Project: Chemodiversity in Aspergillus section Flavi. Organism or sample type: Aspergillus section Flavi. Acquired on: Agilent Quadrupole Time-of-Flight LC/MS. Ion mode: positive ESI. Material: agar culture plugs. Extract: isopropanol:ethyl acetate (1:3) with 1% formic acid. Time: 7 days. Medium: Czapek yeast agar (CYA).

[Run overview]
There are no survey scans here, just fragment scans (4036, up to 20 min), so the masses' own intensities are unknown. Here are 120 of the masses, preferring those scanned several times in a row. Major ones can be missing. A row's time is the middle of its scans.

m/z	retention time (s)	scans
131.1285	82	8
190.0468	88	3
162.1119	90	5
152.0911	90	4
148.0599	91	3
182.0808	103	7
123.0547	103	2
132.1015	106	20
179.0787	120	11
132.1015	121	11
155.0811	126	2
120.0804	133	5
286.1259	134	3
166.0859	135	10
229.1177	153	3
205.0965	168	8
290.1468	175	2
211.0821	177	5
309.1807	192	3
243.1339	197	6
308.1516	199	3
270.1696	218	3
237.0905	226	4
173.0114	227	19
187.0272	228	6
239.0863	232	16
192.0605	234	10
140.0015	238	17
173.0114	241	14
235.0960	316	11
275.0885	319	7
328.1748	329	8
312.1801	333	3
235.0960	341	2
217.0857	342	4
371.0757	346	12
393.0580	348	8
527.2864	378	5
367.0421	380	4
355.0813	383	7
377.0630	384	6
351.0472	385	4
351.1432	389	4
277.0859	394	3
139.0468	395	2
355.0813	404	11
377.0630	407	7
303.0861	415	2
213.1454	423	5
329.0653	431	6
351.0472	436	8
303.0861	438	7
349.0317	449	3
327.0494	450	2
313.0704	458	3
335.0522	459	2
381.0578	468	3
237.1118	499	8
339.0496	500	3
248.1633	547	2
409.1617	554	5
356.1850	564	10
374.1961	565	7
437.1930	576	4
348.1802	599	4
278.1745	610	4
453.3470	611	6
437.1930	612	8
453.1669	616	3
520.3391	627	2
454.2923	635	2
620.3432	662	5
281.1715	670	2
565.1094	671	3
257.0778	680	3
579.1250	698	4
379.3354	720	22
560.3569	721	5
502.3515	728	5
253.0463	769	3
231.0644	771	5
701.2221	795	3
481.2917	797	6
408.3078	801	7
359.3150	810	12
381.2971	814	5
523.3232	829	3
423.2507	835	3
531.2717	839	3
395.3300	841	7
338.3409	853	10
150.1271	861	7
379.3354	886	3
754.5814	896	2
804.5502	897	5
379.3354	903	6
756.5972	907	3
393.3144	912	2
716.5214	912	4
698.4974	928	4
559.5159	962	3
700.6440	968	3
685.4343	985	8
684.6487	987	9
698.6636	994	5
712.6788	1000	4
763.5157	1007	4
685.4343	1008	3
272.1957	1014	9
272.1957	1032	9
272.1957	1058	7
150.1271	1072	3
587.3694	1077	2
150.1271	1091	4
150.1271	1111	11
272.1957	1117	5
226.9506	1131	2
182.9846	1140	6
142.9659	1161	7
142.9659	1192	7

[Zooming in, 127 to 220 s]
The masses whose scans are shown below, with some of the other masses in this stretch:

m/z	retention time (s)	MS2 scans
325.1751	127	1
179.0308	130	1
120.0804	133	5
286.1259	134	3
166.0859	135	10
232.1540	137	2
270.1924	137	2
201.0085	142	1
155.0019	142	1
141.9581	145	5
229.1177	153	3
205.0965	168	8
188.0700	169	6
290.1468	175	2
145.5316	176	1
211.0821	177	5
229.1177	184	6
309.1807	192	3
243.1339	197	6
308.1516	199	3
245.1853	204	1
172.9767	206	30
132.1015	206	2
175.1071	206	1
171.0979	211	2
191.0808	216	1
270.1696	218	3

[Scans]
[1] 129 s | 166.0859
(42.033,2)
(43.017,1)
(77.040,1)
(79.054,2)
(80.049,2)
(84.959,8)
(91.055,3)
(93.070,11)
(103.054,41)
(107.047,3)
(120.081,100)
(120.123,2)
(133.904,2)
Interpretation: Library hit: Phenylalanine; C9H11NO2; [M+H]+; NC(Cc1ccccc1)C(=O)O. Class: Organic acids and derivatives / Carboxylic acids and derivatives.
Fragment ions:
- 79.054 C6H7+ from *c1ccccc1
- 93.070 C7H9+ from *Cc1ccccc1
- 103.054 C8H7+ (CH5NO2 lost)
- 120.081 C8H10N+ phenylalanine immonium

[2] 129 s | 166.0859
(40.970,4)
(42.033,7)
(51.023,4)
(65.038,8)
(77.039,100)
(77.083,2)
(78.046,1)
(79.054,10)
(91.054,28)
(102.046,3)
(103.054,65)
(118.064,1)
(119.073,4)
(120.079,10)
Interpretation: Putatively Phenylalanine (C9H11NO2, [M+H]+): NC(Cc1ccccc1)C(=O)O.
Fragment ions:
- 42.033 C2H4N+ (C7H8O2 lost)
- 51.023 C4H3+ (C5H9NO2 lost)
- 65.038 C5H5+ (C4H7NO2 lost)
- 77.039 C6H5+ phenyl
- 79.054 C6H7+ from *c1ccccc1
- 91.054 C7H7+ benzyl/tropylium
- 103.054 C8H7+ (CH5NO2 lost)

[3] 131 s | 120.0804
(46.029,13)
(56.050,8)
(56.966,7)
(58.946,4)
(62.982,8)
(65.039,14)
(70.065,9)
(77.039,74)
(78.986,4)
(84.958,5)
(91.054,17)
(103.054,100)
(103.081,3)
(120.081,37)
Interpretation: Composition C8H10N+; not identified further. Possibly formed in the source. Confidence 1.00.
Fragment ions:
- 56.050 C3H6N+ (C5H4 lost)
- 65.039 C5H5+ (C3H5N lost)
- 70.065 C4H8N+ (C4H2 lost)
- 77.039 C6H5+ (C2H5N lost)
- 91.054 C7H7+ (CH3N lost)
- 103.054 C8H7+ (NH3 lost)
- 120.081 C8H10N+ precursor

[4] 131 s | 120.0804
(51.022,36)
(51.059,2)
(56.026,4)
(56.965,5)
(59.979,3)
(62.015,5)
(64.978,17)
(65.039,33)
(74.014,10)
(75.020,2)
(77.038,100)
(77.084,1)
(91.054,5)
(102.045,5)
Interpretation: Composition C8H10N+; not identified further. Confidence 1.00. Class: Benzene and substituted derivatives. Possibly formed in the source.
Fragment ions:
- 51.022 C4H3+ (C4H7N lost)
- 65.039 C5H5+ (C3H5N lost)
- 77.038 C6H5+ (C2H5N lost)
- 91.054 C7H7+ (CH3N lost)

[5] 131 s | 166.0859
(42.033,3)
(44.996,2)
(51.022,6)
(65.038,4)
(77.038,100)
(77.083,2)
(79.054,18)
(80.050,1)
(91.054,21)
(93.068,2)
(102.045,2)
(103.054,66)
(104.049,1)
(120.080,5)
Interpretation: Putatively Phenylalanine (C9H11NO2, [M+H]+): NC(Cc1ccccc1)C(=O)O.
Fragment ions:
- 42.033 C2H4N+ (C7H8O2 lost)
- 51.022 C4H3+ (C5H9NO2 lost)
- 65.038 C5H5+ (C4H7NO2 lost)
- 77.038 C6H5+ phenyl
- 79.054 C6H7+ from *c1ccccc1
- 91.054 C7H7+ benzyl/tropylium
- 103.054 C8H7+ (CH5NO2 lost)
- 120.080 C8H10N+ phenylalanine immonium

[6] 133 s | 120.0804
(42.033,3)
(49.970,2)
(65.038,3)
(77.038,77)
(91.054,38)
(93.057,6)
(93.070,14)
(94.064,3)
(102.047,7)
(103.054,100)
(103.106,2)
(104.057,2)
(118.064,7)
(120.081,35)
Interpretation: Composition C8H10N+; not identified further. Possibly formed in the source. Confidence 1.00.
Fragment ions:
- 77.038 C6H5+ (C2H5N lost)
- 91.054 C7H7+ (CH3N lost)
- 93.070 C7H9+ (HCN lost)
- 103.054 C8H7+ (NH3 lost)
- 120.081 C8H10N+ precursor

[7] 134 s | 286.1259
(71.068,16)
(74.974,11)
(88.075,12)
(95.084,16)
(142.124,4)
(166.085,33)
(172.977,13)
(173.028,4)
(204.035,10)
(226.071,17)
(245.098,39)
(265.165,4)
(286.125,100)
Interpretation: Best ion formula, uncertain: C11H21NNaO6+. This ion alone may not settle the call.

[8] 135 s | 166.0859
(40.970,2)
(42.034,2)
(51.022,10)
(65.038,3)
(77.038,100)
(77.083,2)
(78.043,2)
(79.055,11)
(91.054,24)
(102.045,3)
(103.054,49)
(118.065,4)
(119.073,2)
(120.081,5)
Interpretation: Neutral formula C9H11NO2 ([M+H]+); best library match Phenylalanine, SMILES NC(Cc1ccccc1)C(=O)O. Belongs to Carboxylic acids and derivatives.
Fragment ions:
- 42.034 C2H4N+ (C7H8O2 lost)
- 51.022 C4H3+ (C5H9NO2 lost)
- 65.038 C5H5+ (C4H7NO2 lost)
- 77.038 C6H5+ phenyl
- 79.055 C6H7+ from *c1ccccc1
- 91.054 C7H7+ benzyl/tropylium
- 103.054 C8H7+ (CH5NO2 lost)
- 118.065 C8H8N+ (CH4O2 lost)
- 120.081 C8H10N+ phenylalanine immonium

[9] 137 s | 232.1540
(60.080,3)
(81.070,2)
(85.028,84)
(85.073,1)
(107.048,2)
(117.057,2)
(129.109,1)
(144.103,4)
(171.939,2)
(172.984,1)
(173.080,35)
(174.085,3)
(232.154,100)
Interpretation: Composition C11H22NO4+; not identified further. Confidence 1.00.
Fragment ions:
- 85.028 C4H5O2+ (C7H17NO2 lost)
- 173.080 C8H13O4+ (C3H9N lost)
- 232.154 C11H22NO4+ precursor

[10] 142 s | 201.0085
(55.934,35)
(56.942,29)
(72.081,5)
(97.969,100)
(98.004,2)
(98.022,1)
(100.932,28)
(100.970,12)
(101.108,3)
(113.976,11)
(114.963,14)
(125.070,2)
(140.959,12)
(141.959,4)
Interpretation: Likely inorganic or metal-containing ion. Confidence 0.80.

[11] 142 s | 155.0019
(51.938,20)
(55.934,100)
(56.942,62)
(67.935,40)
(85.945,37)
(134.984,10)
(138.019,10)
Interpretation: Likely inorganic or metal-containing ion. Confidence 0.65.

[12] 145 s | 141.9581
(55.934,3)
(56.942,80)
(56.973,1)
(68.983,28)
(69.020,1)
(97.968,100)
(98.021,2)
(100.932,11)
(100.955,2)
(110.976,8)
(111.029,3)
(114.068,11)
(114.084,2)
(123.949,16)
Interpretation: Likely inorganic or metal-containing ion. Confidence 0.80.

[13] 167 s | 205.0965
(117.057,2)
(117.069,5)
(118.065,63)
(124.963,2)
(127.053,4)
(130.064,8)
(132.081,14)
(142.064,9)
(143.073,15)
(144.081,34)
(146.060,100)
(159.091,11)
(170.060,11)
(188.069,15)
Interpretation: Putatively Tryptophan (C11H12N2O2, [M+H]+): NC(Cc1c[nH]c2ccccc12)C(=O)O.
Fragment ions:
- 117.069 C9H9+ (C2H4N2O2 lost)
- 118.065 C8H8N+ from *c1c[nH]c2ccccc12
- 130.064 C9H8N+ indolylmethyl (quinolinium)
- 132.081 C9H10N+ from *Cc1c[nH]c2ccccc12
- 142.064 C10H8N+ (CH5NO2 lost)
- 143.073 C10H9N+•
- 144.081 C10H10N+ (CH3NO2 lost)
- 146.060 C9H8NO+ (C2H5NO lost)
- 159.091 C10H11N2+ tryptophan immonium
- 170.060 C11H8NO+ (H2O + NH3 lost)
- 188.069 C11H10NO2+ (NH3 lost)

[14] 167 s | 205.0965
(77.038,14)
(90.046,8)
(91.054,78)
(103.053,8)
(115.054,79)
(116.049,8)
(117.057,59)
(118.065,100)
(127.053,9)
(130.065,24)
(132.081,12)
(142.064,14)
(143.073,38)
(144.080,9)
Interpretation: Putatively Tryptophan (C11H12N2O2, [M+H]+): c1ccc2c(CC(N)C(=O)O)c[nH]c2c1. Belongs to Indoles and derivatives.
Fragment ions:
- 91.054 C7H7+ (C4H6N2O2 lost)
- 103.053 C8H7+ (C3H6N2O2 lost)
- 115.054 C9H7+ (C2H6N2O2 lost)
- 116.049 C8H6N+ from *c1c[nH]c2ccccc12
- 117.057 C8H7N+•
- 118.065 C8H8N+ from *c1c[nH]c2ccccc12
- 130.065 C9H8N+ indolylmethyl (quinolinium)
- 132.081 C9H10N+ from *Cc1c[nH]c2ccccc12
- 142.064 C10H8N+ (CH5NO2 lost)
- 143.073 C10H9N+•
- 144.080 C10H10N+ (CH3NO2 lost)

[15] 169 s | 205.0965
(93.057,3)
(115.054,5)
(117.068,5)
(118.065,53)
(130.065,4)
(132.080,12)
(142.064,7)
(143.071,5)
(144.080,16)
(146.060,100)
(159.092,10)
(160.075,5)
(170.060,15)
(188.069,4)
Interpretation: Neutral formula C11H12N2O2 ([M+H]+); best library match Tryptophan, SMILES NC(Cc1c[nH]c2ccccc12)C(=O)O. (Indoles and derivatives).
Fragment ions:
- 115.054 C9H7+ (C2H6N2O2 lost)
- 118.065 C8H8N+ from *c1c[nH]c2ccccc12
- 130.065 C9H8N+ indolylmethyl (quinolinium)
- 132.080 C9H10N+ from *Cc1c[nH]c2ccccc12
- 142.064 C10H8N+ (CH5NO2 lost)
- 144.080 C10H10N+ (CH3NO2 lost)
- 146.060 C9H8NO+ (C2H5NO lost)
- 159.092 C10H11N2+ tryptophan immonium
- 160.075 C10H10NO+ (CH3NO lost)
- 170.060 C11H8NO+ (H2O + NH3 lost)

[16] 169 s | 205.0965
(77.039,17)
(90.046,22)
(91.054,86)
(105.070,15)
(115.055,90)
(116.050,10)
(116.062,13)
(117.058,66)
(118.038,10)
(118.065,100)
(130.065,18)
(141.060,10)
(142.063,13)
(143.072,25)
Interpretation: Ion C11H13N2O2+, likely [M+H]+ of C11H12N2O2; structure open. Confidence 0.95.
Fragment ions:
- 77.039 C6H5+ (C5H8N2O2 lost)
- 90.046 C7H6+•
- 91.054 C7H7+ (C4H6N2O2 lost)
- 105.070 C8H9+ (C3H4N2O2 lost)
- 115.055 C9H7+ (C2H6N2O2 lost)
- 116.050 C8H6N+ (C3H7NO2 lost)
- 116.062 C9H8+•
- 117.058 C8H7N+•
- 118.065 C8H8N+ (C3H5NO2 lost)
- 130.065 C9H8N+ (C2H5NO2 lost)
- 143.072 C10H9N+•

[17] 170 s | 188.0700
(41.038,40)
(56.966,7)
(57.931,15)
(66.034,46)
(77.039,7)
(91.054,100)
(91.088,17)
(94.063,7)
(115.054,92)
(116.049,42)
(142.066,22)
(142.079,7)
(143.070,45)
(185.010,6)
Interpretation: Appears at about the same time as scan 13, and the two masses fit one molecule, C11H12N2O2, as [M+H]+ there and [M+H-NH3]+ here. So this ion is probably C11H10NO2+.
Fragment ions:
- 41.038 C3H5+ (C8H5NO2 lost)
- 66.034 C4H4N+ (C7H6O2 lost)
- 77.039 C6H5+ (C5H5NO2 lost)
- 91.054 C7H7+ (C4H3NO2 lost)
- 115.054 C9H7+ (C2H3NO2 lost)
- 116.049 C8H6N+ (C3H4O2 lost)

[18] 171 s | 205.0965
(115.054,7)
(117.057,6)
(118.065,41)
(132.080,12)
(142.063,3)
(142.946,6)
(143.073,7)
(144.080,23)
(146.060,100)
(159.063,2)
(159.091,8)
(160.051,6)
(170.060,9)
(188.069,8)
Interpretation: [M+H]+, C11H12N2O2, NC(Cc1c[nH]c2ccccc12)C(=O)O, Tryptophan [level 2].
Fragment ions:
- 118.065 C8H8N+ from *c1c[nH]c2ccccc12
- 132.080 C9H10N+ from *Cc1c[nH]c2ccccc12
- 144.080 C10H10N+ (CH3NO2 lost)
- 146.060 C9H8NO+ (C2H5NO lost)
- 159.091 C10H11N2+ tryptophan immonium
- 170.060 C11H8NO+ (H2O + NH3 lost)
- 188.069 C11H10NO2+ (NH3 lost)

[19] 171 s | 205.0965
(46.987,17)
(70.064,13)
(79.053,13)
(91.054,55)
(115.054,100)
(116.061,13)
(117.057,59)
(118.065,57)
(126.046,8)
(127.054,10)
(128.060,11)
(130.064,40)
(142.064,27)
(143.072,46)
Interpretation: Ion C11H13N2O2+, likely [M+H]+ of C11H12N2O2; structure open. Confidence 0.95.
Fragment ions:
- 70.064 C4H8N+ (C7H5NO2 lost)
- 79.053 C6H7+ (C5H6N2O2 lost)
- 91.054 C7H7+ (C4H6N2O2 lost)
- 115.054 C9H7+ (C2H6N2O2 lost)
- 116.061 C9H8+•
- 117.057 C8H7N+•
- 118.065 C8H8N+ (C3H5NO2 lost)
- 127.054 C10H7+ (CH6N2O2 lost)
- 142.064 C10H8N+ (CH5NO2 lost)
- 143.072 C10H9N+•

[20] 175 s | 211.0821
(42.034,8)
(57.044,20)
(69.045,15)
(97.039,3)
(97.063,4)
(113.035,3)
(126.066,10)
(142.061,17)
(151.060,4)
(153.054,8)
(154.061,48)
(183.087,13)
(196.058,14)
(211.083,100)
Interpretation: Ion C8H11N4O3+, likely [M+H]+ of C8H10N4O3; structure open. Confidence 0.98. Class: Imidazopyrimidines.
Fragment ions:
- 42.034 C2H4N+ (C6H7N3O3 lost)
- 57.044 C2H5N2+ (C6H6N2O3 lost)
- 69.045 C3H5N2+ (C5H6N2O3 lost)
- 97.039 C4H5N2O+ (C4H6N2O2 lost)
- 113.035 C4H5N2O2+ (C4H6N2O lost)
- 126.066 C5H8N3O+ (C3H3NO2 lost)
- 142.061 C5H8N3O2+ (C3H3NO lost)
- 151.060 C6H7N4O+ (C2H4O2 lost)
- 154.061 C6H8N3O2+ (C2H3NO lost)
- 183.087 C7H11N4O2+ (CO lost)
- 196.058 C7H8N4O3+•
- 211.083 C8H11N4O3+ precursor
Structure candidates for C8H10N4O3 [M+H]+, most likely first:
- 1,3,9-trimethyluric acid, Cn1c(=O)c2[nH]c(=O)n(C)c2n(C)c1=O 18%
- 1,3,7-trimethyluric acid, Cn1c(=O)c2c(nc(O)n2C)n(C)c1=O 17%
- 1,7,9-trimethyl-3H-purine-2,6,8-trione, Cn1c(=O)[nH]c2c(c1=O)n(C)c(=O)n2C 4%
- something else 61%

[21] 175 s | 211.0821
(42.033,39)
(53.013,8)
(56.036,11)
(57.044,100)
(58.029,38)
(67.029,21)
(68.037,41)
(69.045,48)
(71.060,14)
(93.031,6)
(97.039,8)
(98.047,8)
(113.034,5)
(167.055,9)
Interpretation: Ion C8H11N4O3+, likely [M+H]+ of C8H10N4O3; structure open. Confidence 0.95. Class: Imidazopyrimidines.
Fragment ions:
- 42.033 C2H4N+ (C6H7N3O3 lost)
- 53.013 C2HN2+ (C6H10N2O3 lost)
- 57.044 C2H5N2+ (C6H6N2O3 lost)
- 58.029 C2H4NO+ (C6H7N3O2 lost)
- 67.029 C3H3N2+ (C5H8N2O3 lost)
- 69.045 C3H5N2+ (C5H6N2O3 lost)
- 71.060 C3H7N2+ (C5H4N2O3 lost)
- 97.039 C4H5N2O+ (C4H6N2O2 lost)
- 113.034 C4H5N2O2+ (C4H6N2O lost)
Structure candidates for C8H10N4O3 [M+H]+, most likely first:
- 1,3,7-trimethyluric acid, Cn1c(=O)c2c(nc(O)n2C)n(C)c1=O 28%
- 8-methoxy-1,3-dimethyl-7H-purine-2,6-dione, COc1nc2c([nH]1)c(=O)n(C)c(=O)n2C 8%
- 1,3,9-trimethyluric acid, Cn1c(=O)c2[nH]c(=O)n(C)c2n(C)c1=O 7%
- 2-methoxy-1,7-dimethyl-9H-purine-6,8-dione, COc1nc2nc(O)n(C)c2c(=O)n1C (in silico) 3%
- something else 54%

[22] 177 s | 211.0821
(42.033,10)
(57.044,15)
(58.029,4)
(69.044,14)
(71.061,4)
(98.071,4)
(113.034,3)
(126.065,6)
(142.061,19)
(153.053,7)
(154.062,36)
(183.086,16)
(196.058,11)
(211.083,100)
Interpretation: Ion C8H11N4O3+, likely [M+H]+ of C8H10N4O3; structure open. Confidence 0.99. Class: Imidazopyrimidines.
Fragment ions:
- 42.033 C2H4N+ (C6H7N3O3 lost)
- 57.044 C2H5N2+ (C6H6N2O3 lost)
- 58.029 C2H4NO+ (C6H7N3O2 lost)
- 69.044 C3H5N2+ (C5H6N2O3 lost)
- 71.061 C3H7N2+ (C5H4N2O3 lost)
- 98.071 C4H8N3+ (C4H3NO3 lost)
- 113.034 C4H5N2O2+ (C4H6N2O lost)
- 126.065 C5H8N3O+ (C3H3NO2 lost)
- 142.061 C5H8N3O2+ (C3H3NO lost)
- 154.062 C6H8N3O2+ (C2H3NO lost)
- 196.058 C7H8N4O3+•
- 211.083 C8H11N4O3+ precursor
Structure candidates for C8H10N4O3 [M+H]+, most likely first:
- 1,3,9-trimethyluric acid, Cn1c(=O)c2[nH]c(=O)n(C)c2n(C)c1=O 18%
- 1,3,7-trimethyluric acid, Cn1c(=O)c2c(nc(O)n2C)n(C)c1=O 17%
- 1,7,9-trimethyl-3H-purine-2,6,8-trione, Cn1c(=O)[nH]c2c(c1=O)n(C)c(=O)n2C 4%
- something else 61%

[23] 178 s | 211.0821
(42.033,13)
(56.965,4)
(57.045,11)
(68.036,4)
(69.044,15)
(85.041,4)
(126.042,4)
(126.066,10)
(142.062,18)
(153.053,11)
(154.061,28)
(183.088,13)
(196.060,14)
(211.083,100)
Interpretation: Ion C8H11N4O3+, likely [M+H]+ of C8H10N4O3; structure open. Confidence 0.96. Class: Imidazopyrimidines.
Fragment ions:
- 42.033 C2H4N+ (C6H7N3O3 lost)
- 57.045 C2H5N2+ (C6H6N2O3 lost)
- 69.044 C3H5N2+ (C5H6N2O3 lost)
- 126.042 C5H6N2O2+•
- 126.066 C5H8N3O+ (C3H3NO2 lost)
- 142.062 C5H8N3O2+ (C3H3NO lost)
- 153.053 C6H7N3O2+•
- 154.061 C6H8N3O2+ (C2H3NO lost)
- 183.088 C7H11N4O2+ (CO lost)
- 211.083 C8H11N4O3+ precursor
Structure candidates for C8H10N4O3 [M+H]+, most likely first:
- 1,3,9-trimethyluric acid, Cn1c(=O)c2[nH]c(=O)n(C)c2n(C)c1=O 18%
- 1,3,7-trimethyluric acid, Cn1c(=O)c2c(nc(O)n2C)n(C)c1=O 17%
- 1,7,9-trimethyl-3H-purine-2,6,8-trione, Cn1c(=O)[nH]c2c(c1=O)n(C)c(=O)n2C 4%
- something else 61%

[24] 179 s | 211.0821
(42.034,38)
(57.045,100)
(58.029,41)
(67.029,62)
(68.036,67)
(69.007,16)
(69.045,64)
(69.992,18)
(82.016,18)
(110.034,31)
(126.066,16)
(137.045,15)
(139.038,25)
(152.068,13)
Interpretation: Ion C8H11N4O3+, likely [M+H]+ of C8H10N4O3; structure open. Confidence 0.90. Class: Imidazopyrimidines.
Fragment ions:
- 42.034 C2H4N+ (C6H7N3O3 lost)
- 57.045 C2H5N2+ (C6H6N2O3 lost)
- 58.029 C2H4NO+ (C6H7N3O2 lost)
- 67.029 C3H3N2+ (C5H8N2O3 lost)
- 69.007 C2HN2O+ (C6H10N2O2 lost)
- 69.045 C3H5N2+ (C5H6N2O3 lost)
- 69.992 C2NO2+ (C6H11N3O lost)
- 82.016 C3H2N2O+•
- 110.034 C4H4N3O+ (C4H7NO2 lost)
- 126.066 C5H8N3O+ (C3H3NO2 lost)
- 137.045 C5H5N4O+ (C3H6O2 lost)
- 139.038 C5H5N3O2+•
- 152.068 C6H8N4O+•
Structure candidates for C8H10N4O3 [M+H]+, most likely first:
- 1,3,7-trimethyluric acid, Cn1c(=O)c2c(nc(O)n2C)n(C)c1=O 26%
- 8-methoxy-1,3-dimethyl-7H-purine-2,6-dione, COc1nc2c([nH]1)c(=O)n(C)c(=O)n2C 8%
- 1,3,9-trimethyluric acid, Cn1c(=O)c2[nH]c(=O)n(C)c2n(C)c1=O 7%
- 2-methoxy-1,7-dimethyl-9H-purine-6,8-dione, COc1nc2nc(O)n(C)c2c(=O)n1C (in silico) 3%
- something else 56%

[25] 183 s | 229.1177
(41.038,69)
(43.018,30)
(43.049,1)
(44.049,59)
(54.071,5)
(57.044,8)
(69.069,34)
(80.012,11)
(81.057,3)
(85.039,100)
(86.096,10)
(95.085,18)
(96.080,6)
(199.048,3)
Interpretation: Ion C10H17N2O4+, likely [M+H]+ of C10H16N2O4; structure open. Confidence 0.93. Class: Carboxylic acids and derivatives.
Fragment ions:
- 41.038 C3H5+ (C7H12N2O4 lost)
- 43.018 C2H3O+ (C8H14N2O3 lost)
- 44.049 C2H6N+ (C8H11NO4 lost)
- 57.044 C2H5N2+ (C8H12O4 lost)
- 69.069 C5H9+ (C5H8N2O4 lost)
- 85.039 C3H5N2O+ (C7H12O3 lost)
- 86.096 C5H12N+ (C5H5NO4 lost)
- 95.085 C7H11+ (C3H6N2O4 lost)
- 96.080 C6H10N+ (C4H7NO4 lost)
Structure candidates for C10H16N2O4 [M+H]+, most likely first:
- CC(C)CC1NC(=O)C(CC(=O)O)NC1=O 14%
- something else 86%

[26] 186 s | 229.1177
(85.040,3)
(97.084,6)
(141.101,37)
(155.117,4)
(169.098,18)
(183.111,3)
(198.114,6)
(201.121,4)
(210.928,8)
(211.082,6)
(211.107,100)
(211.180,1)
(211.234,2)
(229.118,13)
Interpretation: Ion C10H17N2O4+, likely [M+H]+ of C10H16N2O4; structure open. Confidence 0.97.
Fragment ions:
- 141.101 C7H13N2O+ (C3H4O3 lost)
- 169.098 C8H13N2O2+ (C2H4O2 lost)
- 211.107 C10H15N2O3+ (H2O lost)
- 229.118 C10H17N2O4+ precursor
Structure candidates for C10H16N2O4 [M+H]+, most likely first:
- CC(C)CC1NC(=O)C(CC(=O)O)NC1=O 21%
- 2-(5-butan-2-yl-3,6-dioxopiperazin-2-yl)acetic acid, CCC(C)C1NC(=O)C(CC(=O)O)NC1=O (in silico) 4%
- something else 75%

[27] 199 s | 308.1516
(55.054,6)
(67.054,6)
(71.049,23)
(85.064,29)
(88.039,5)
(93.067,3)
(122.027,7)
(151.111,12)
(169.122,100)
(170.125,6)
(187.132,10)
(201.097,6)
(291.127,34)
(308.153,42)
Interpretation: Composition C13H26NO5S+; not identified further. Confidence 0.98. Class: Carboxylic acids and derivatives.
Fragment ions:
- 55.054 C4H7+
- 67.054 C5H7+
- 71.049 C4H7O+
- 85.064 C5H9O+
- 88.039 C3H6NO2+
- 122.027 C3H8NO2S+ (C10H18O3 lost)
- 151.111 C10H15O+
- 169.122 C10H17O2+ (C3H9NO3S lost)
- 187.132 C10H19O3+ (C3H7NO2S lost)
- 291.127 C13H23O5S+ (NH3 lost)
- 308.153 C13H26NO5S+ precursor

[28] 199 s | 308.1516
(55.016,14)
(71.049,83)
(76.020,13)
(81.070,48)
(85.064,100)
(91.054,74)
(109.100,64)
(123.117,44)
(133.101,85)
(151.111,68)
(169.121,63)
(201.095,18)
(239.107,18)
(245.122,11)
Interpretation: Ion C13H26NO5S+, likely [M+H]+ of C13H25NO5S; structure open. Confidence 0.93. Class: Carboxylic acids and derivatives.
Fragment ions:
- 71.049 C4H7O+
- 81.070 C6H9+
- 85.064 C5H9O+
- 91.054 C7H7+
- 109.100 C8H13+ (C5H13NO5S lost)
- 123.117 C9H15+ (C4H11NO5S lost)
- 133.101 C10H13+
- 151.111 C10H15O+
- 169.121 C10H17O2+ (C3H9NO3S lost)
- 201.095 C10H17O2S+ (C3H9NO3 lost)

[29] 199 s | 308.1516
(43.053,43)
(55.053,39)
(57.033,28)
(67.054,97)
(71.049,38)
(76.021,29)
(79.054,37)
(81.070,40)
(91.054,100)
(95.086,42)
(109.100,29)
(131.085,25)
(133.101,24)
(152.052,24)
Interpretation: Ion C13H26NO5S+, likely [M+H]+ of C13H25NO5S; structure open. Confidence 0.94. Class: Carboxylic acids and derivatives.
Fragment ions:
- 43.053 C3H7+
- 55.053 C4H7+
- 57.033 C3H5O+
- 67.054 C5H7+
- 71.049 C4H7O+
- 76.021 C2H6NS+
- 79.054 C6H7+
- 81.070 C6H9+
- 91.054 C7H7+
- 95.086 C7H11+
- 131.085 C10H11+
- 133.101 C10H13+

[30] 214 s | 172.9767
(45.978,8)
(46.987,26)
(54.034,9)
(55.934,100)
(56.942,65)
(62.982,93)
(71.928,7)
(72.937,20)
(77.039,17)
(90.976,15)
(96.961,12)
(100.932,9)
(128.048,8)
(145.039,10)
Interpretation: Likely inorganic or metal-containing ion. Confidence 0.80.

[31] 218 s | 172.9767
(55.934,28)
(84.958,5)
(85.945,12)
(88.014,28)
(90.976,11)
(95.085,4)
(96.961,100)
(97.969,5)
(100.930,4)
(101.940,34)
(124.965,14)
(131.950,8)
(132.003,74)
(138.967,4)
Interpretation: Likely inorganic or metal-containing ion. Confidence 0.80.

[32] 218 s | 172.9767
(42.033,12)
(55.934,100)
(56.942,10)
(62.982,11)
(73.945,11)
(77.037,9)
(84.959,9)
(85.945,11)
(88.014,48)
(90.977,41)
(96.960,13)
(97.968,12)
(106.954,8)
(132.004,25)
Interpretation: Likely inorganic or metal-containing ion. Confidence 0.80.

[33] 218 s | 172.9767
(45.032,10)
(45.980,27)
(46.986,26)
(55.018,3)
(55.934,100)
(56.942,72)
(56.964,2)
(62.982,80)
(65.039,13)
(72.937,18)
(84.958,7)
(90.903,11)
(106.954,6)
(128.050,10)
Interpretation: Likely inorganic or metal-containing ion. Confidence 0.80.

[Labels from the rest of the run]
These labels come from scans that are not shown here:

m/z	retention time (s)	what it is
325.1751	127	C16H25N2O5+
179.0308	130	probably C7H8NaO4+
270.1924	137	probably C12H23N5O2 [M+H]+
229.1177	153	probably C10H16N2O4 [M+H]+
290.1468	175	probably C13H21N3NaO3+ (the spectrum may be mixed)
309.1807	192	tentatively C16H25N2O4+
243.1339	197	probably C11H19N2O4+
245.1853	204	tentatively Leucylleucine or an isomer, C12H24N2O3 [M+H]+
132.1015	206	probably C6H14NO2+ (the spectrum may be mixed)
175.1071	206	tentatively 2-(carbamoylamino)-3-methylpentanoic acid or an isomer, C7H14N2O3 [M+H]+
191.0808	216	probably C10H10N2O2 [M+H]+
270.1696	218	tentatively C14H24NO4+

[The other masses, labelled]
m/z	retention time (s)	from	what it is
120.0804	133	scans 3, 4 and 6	C8H10N+
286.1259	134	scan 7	tentatively C11H21NNaO6+
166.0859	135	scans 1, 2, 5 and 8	putatively Phenylalanine, C9H11NO2 [M+H]+
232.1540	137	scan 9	C11H22NO4+
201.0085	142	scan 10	probably an inorganic or metal-containing ion
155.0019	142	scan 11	probably an inorganic or metal-containing ion
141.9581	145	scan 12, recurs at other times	probably an inorganic or metal-containing ion (perhaps background, or a peak's tail)
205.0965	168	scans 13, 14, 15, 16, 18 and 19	putatively Tryptophan, C11H12N2O2 [M+H]+
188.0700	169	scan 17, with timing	probably [M+H-NH3]+ of the molecule that gives 205.0965 (putatively Tryptophan)
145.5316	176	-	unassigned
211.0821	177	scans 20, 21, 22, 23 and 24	probably C8H10N4O3 [M+H]+
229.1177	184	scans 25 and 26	probably C10H16N2O4 [M+H]+
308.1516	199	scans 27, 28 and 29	probably C13H25NO5S [M+H]+
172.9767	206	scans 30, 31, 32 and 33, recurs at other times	probably an inorganic or metal-containing ion (perhaps background, or a peak's tail)
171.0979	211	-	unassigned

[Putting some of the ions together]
- At 168 s, 2 masses probably come from one molecule, putatively Tryptophan (C11H12N2O2): 205.0965 [M+H]+ and 188.0700 [M+H-NH3]+.